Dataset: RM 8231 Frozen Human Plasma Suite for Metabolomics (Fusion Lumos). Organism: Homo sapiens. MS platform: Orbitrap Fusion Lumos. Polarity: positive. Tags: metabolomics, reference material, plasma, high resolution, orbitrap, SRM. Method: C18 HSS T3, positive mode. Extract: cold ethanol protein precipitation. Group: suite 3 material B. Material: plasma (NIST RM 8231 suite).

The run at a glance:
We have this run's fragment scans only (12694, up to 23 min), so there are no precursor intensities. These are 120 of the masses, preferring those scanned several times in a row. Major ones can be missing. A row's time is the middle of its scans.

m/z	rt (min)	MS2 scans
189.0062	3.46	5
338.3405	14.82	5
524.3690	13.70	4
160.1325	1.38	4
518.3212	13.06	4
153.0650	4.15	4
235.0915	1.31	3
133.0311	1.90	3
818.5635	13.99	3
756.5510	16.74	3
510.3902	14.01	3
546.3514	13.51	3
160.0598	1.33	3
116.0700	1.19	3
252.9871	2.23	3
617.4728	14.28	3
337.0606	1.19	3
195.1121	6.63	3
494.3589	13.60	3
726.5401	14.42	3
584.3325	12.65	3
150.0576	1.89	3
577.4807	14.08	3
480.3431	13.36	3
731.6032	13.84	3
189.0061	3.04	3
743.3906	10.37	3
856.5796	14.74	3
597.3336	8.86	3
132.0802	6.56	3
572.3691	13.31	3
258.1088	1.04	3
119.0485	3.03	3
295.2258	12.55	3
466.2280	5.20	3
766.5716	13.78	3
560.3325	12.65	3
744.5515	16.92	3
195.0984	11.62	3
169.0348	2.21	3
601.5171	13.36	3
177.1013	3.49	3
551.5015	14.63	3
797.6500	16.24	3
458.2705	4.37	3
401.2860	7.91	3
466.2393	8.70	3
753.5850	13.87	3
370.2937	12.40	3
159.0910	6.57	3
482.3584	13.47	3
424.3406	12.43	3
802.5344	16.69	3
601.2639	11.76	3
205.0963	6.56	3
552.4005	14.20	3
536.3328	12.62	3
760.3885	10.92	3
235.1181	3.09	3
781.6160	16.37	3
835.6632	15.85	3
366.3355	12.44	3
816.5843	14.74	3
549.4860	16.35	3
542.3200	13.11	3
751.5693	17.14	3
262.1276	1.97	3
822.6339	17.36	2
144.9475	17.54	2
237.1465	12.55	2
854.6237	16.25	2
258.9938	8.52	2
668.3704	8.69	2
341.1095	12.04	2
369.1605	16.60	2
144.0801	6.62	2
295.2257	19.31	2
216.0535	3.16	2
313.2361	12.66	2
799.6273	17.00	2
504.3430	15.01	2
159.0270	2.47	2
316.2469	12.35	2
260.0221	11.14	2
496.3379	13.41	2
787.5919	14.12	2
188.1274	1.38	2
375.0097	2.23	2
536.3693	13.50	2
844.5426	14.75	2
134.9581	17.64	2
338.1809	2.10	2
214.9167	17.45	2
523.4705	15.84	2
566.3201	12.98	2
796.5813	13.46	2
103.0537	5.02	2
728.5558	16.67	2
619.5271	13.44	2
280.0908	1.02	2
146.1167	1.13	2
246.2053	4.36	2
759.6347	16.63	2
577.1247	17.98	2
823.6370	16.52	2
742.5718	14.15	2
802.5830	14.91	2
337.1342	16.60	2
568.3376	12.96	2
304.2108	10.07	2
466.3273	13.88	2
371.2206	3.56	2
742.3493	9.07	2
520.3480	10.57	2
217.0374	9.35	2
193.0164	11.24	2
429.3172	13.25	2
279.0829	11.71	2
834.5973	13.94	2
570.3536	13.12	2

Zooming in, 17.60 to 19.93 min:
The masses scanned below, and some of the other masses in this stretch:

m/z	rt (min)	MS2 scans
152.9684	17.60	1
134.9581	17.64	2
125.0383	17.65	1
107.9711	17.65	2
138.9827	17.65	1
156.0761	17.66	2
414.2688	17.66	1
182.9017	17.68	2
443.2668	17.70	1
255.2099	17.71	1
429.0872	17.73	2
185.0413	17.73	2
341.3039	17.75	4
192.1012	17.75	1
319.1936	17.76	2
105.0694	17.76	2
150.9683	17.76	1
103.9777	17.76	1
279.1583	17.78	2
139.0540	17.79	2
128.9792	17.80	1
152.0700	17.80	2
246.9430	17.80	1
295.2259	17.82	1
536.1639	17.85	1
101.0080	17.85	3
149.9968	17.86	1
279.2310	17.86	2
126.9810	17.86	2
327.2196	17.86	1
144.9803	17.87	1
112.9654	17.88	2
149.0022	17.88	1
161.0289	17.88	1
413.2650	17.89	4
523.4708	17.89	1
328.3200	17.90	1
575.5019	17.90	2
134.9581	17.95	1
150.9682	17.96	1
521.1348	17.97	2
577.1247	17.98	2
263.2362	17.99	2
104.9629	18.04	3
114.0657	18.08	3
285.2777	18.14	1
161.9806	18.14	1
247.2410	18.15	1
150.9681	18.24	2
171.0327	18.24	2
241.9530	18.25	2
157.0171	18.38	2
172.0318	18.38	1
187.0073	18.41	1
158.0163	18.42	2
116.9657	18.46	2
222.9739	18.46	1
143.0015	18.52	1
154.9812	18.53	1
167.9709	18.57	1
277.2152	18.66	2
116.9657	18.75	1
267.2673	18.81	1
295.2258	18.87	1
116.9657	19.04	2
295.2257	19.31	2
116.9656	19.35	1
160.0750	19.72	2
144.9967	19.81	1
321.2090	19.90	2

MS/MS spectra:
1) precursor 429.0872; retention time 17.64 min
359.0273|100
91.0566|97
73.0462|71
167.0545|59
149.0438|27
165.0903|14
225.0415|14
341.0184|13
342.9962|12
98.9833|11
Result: Likely siloxane background ion. Estimated probability 0.95.

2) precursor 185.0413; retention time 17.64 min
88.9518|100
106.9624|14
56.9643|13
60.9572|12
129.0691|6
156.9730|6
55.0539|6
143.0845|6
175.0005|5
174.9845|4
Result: Best ion formula, uncertain: C6H10NaO5+. The call may need more than this one scan. Some main peaks are unassigned, so the spectrum may be mixed.

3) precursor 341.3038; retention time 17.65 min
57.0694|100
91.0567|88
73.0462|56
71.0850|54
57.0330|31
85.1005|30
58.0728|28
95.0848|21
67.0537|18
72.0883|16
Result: Probably MG 18:0, C21H42O4, as [M+H-H2O]+. This scan alone may not settle the call. Estimated probability 0.79.
Fragment ions: m/z 95.0848 C7H11+ | m/z 85.1005 C6H13+ | m/z 71.0850 C5H11+ | m/z 67.0537 C5H7+ | m/z 57.0694 C4H9+ | m/z 57.0330 C3H5O+

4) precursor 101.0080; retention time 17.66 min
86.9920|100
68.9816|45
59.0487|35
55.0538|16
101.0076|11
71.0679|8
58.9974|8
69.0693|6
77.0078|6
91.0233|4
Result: Likely magnesium adduct ion: MgC2H5O3+. Estimated probability 0.97.

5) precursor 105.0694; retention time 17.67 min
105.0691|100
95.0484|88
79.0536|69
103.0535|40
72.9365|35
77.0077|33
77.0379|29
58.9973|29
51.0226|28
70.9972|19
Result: Best ion formula, uncertain: C8H9+.

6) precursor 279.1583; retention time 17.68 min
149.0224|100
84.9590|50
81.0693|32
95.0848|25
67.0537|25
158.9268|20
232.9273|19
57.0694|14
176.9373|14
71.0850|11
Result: Ion C16H23O4+, likely [M+H]+ of C16H22O4; structure open. Estimated probability 0.77. Likely class: Benzene and substituted derivatives.
Fragment ions: m/z 149.0224 C8H5O3+ | m/z 95.0848 C7H11+ | m/z 81.0693 C6H9+ | m/z 71.0850 C5H11+ | m/z 67.0537 C5H7+ | m/z 57.0694 C4H9+
Ranked candidates for C16H22O4 [M+H]+: Dibutyl phthalate, CCCCOC(=O)c1ccccc1C(=O)OCCCC 0.08 | Diisobutyl phthalate, CC(C)COC(=O)c1ccccc1C(=O)OCC(C)C 0.04 | Octyl hydrogen phthalate, CCCCCCCCOC(=O)c1ccccc1C(=O)O 0.03 | none of these 0.85

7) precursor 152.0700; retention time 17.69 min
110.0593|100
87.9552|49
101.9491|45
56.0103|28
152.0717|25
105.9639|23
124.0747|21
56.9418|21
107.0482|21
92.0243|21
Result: Mass differences fit CO to 124.0747, C2H2O to 110.0593, CH3NO to 107.0482. Low-mass fragments fit 124.0747 C7H10NO+, 110.0593 C6H8NO+, 107.0482 C7H7O+. No formula scored well. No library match.

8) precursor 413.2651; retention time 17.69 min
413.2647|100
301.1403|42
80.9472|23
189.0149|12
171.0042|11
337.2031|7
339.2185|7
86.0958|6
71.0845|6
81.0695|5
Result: Low-mass fragments fit 86.0958 C5H12N+, 81.0695 C6H9+, 71.0845 C5H11+. No formula scored well. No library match.

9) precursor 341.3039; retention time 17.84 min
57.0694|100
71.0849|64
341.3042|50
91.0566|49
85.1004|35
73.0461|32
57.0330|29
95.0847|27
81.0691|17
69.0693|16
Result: Probably MG 18:0, C21H42O4, as [M+H-H2O]+. Estimated probability 0.83.
Fragment ions: m/z 341.3042 C21H41O3+ precursor | m/z 95.0847 C7H11+ | m/z 85.1004 C6H13+ | m/z 81.0691 C6H9+ | m/z 71.0849 C5H11+ | m/z 69.0693 C5H9+ | m/z 57.0694 C4H9+ | m/z 57.0330 C3H5O+

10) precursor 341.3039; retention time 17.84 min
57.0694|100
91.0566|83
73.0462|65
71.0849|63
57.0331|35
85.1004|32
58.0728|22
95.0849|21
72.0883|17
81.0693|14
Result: Probably MG 18:0, C21H42O4, as [M+H-H2O]+. This scan alone may not settle the call. Estimated probability 0.79.
Fragment ions: m/z 95.0849 C7H11+ | m/z 85.1004 C6H13+ | m/z 81.0693 C6H9+ | m/z 71.0849 C5H11+ | m/z 57.0694 C4H9+ | m/z 57.0331 C3H5O+

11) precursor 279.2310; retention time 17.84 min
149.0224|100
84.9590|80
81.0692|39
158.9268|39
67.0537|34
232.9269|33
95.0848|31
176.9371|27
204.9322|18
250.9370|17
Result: Best ion formula, uncertain: C18H31O2+. Some main peaks are unassigned, so the spectrum may be mixed.

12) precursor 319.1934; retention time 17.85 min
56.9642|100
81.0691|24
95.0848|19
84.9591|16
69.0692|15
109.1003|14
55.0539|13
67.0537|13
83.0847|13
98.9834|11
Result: Low-mass fragments fit 109.1003 C8H13+, 95.0848 C7H11+, 83.0847 C6H11+, 81.0691 C6H9+, 69.0692 C5H9+, 67.0537 C5H7+, 55.0539 C4H7+. No formula scored well. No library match.

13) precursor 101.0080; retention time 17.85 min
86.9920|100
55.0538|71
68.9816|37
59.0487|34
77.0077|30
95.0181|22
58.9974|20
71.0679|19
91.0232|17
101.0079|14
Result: Likely magnesium adduct ion: MgC2H5O3+. Estimated probability 0.97.

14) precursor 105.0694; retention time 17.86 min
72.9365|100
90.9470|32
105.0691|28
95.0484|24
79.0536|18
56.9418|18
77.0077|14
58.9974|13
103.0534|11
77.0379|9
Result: Best ion formula, uncertain: C8H9+. Some main peaks are unassigned, so the spectrum may be mixed.

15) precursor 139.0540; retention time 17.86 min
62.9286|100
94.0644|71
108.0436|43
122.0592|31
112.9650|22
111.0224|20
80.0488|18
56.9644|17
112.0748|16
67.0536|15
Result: Mass differences fit C2H4 to 111.0224. No formula scored well. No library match.

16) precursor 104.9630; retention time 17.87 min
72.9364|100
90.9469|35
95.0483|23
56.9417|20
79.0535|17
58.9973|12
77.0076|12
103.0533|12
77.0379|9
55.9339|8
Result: Mass differences fit CH4O to 72.9364. No formula scored well. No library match.

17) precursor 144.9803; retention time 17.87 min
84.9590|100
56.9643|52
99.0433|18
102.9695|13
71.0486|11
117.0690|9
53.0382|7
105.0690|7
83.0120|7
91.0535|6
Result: Mass differences fit C2H2O to 102.9695, C2H4O2 to 84.9590. Low-mass fragments fit 83.0120 C4H3O2+. No formula scored well. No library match.

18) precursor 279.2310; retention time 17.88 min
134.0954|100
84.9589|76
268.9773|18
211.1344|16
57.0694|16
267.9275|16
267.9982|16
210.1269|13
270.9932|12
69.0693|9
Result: Best ion formula, uncertain: C18H31O2+. This scan alone may not settle the call. Some main peaks are unassigned, so the spectrum may be mixed.

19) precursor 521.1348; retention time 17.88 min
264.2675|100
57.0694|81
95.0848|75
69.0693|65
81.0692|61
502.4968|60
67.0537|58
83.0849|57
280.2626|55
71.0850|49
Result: Low-mass fragments fit 95.0848 C7H11+, 83.0849 C6H11+, 81.0692 C6H9+, 71.0850 C5H11+, 69.0693 C5H9+, 67.0537 C5H7+, 57.0694 C4H9+. No formula scored well. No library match.

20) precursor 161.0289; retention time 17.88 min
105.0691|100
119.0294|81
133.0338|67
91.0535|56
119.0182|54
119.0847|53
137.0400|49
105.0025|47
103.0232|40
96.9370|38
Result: Mass differences fit CO to 133.0338, C2H2O to 119.0182. No formula scored well. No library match.

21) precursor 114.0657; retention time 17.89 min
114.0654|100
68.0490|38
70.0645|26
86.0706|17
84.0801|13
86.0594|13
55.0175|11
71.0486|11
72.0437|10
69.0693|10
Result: Ion C4H8N3O+, likely [M+H]+ of C4H7N3O; structure open.

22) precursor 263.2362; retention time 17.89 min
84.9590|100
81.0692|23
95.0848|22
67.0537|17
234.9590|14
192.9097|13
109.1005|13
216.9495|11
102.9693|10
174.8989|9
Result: Ion formula C18H31O+; adduct and structure open. Some main peaks are unassigned, so the spectrum may be mixed.

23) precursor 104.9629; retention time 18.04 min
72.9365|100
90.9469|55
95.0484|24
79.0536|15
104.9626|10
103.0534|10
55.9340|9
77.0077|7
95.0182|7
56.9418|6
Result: Likely iron adduct ion: FeCH5O2+. This scan alone may not settle the call. Estimated probability 0.95.

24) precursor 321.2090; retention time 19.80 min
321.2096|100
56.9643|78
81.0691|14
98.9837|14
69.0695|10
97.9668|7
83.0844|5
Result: Low-mass fragments fit 83.0844 C6H11+, 81.0691 C6H9+, 69.0695 C5H9+. No formula scored well. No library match.

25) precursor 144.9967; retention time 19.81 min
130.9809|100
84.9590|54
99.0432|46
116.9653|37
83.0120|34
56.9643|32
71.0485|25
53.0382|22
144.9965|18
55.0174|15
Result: Likely inorganic or metal-containing ion. This scan alone may not settle the call. Estimated probability 0.77.

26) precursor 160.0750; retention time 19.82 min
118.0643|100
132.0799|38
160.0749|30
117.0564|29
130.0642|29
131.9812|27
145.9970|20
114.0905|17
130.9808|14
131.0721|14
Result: [M+H]+ of C10H9NO; best candidate, uncertain: Indole-3-acetaldehyde, O=CCc1c[nH]c2ccccc12. Estimated probability 0.53. Likely class: Indoles and derivatives.
Fragment ions: m/z 160.0749 C10H10NO+ precursor | m/z 132.0799 C9H10N+ | m/z 131.0721 C9H9N+• | m/z 130.0642 C9H8N+ | m/z 118.0643 C8H8N+ | m/z 117.0564 C8H7N+•
Ranked candidates for C10H9NO [M+H]+: Indole-3-acetaldehyde, O=CCc1c[nH]c2ccccc12 0.53 | none of these 0.47

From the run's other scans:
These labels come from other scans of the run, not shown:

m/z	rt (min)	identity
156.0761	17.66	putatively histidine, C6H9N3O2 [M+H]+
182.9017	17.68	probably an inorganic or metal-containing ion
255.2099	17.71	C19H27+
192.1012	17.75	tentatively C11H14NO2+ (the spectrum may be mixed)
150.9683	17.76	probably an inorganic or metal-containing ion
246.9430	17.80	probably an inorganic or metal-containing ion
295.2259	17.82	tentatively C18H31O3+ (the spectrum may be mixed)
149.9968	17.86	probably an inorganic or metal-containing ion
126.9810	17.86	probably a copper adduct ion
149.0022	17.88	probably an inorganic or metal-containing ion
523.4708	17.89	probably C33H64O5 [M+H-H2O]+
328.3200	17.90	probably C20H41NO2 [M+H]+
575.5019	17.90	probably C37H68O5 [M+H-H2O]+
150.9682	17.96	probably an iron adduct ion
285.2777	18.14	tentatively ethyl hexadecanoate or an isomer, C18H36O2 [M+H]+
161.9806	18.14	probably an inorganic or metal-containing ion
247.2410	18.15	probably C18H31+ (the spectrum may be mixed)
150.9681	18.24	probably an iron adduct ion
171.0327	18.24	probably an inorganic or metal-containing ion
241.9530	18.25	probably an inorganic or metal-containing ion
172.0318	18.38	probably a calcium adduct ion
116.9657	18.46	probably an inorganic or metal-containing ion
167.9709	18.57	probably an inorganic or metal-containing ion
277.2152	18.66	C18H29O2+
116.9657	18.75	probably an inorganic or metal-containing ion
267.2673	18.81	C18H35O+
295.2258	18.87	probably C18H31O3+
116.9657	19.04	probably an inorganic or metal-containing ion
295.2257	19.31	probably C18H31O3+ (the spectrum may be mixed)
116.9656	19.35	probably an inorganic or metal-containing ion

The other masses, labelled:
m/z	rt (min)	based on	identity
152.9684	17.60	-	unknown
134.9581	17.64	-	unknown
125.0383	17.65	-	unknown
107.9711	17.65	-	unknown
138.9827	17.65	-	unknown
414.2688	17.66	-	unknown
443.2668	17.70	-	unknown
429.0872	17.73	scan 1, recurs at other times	probably a siloxane background ion (perhaps background, or a peak's tail)
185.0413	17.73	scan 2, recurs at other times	tentatively C6H10NaO5+ (the spectrum may be mixed) (perhaps background, or a peak's tail)
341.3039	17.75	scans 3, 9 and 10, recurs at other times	likely MG 18:0, C21H42O4 [M+H-H2O]+ (perhaps background, or a peak's tail)
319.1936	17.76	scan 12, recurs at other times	unknown (perhaps background, or a peak's tail)
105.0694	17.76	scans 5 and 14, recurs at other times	tentatively C8H9+ (perhaps background, or a peak's tail)
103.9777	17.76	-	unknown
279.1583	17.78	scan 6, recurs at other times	probably C16H22O4 [M+H]+ (perhaps background, or a peak's tail)
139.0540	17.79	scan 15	unknown
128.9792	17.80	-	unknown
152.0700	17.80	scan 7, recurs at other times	unknown (perhaps background, or a peak's tail)
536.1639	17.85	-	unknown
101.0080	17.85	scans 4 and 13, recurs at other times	probably a magnesium adduct ion (perhaps background, or a peak's tail)
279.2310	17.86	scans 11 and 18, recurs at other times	tentatively C18H31O2+ (the spectrum may be mixed) (perhaps background, or a peak's tail)
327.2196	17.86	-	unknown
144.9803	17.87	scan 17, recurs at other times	unknown (perhaps background, or a peak's tail)
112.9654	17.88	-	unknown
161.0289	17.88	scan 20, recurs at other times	unknown (perhaps background, or a peak's tail)
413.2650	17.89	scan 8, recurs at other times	unknown (perhaps background, or a peak's tail)
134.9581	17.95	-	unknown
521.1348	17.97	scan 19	unknown
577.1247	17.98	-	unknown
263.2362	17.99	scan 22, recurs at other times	probably C18H31O+ (the spectrum may be mixed) (perhaps background, or a peak's tail)
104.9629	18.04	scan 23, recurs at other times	probably an iron adduct ion (perhaps background, or a peak's tail)
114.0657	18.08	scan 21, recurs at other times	probably C4H7N3O [M+H]+ (perhaps background, or a peak's tail)
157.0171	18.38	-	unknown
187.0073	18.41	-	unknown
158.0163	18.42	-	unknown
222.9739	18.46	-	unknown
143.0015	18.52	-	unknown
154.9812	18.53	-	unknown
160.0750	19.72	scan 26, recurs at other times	tentatively Indole-3-acetaldehyde, C10H9NO [M+H]+ (perhaps background, or a peak's tail)
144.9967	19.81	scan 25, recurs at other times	probably an inorganic or metal-containing ion (perhaps background, or a peak's tail)
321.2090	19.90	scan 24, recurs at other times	unknown (perhaps background, or a peak's tail)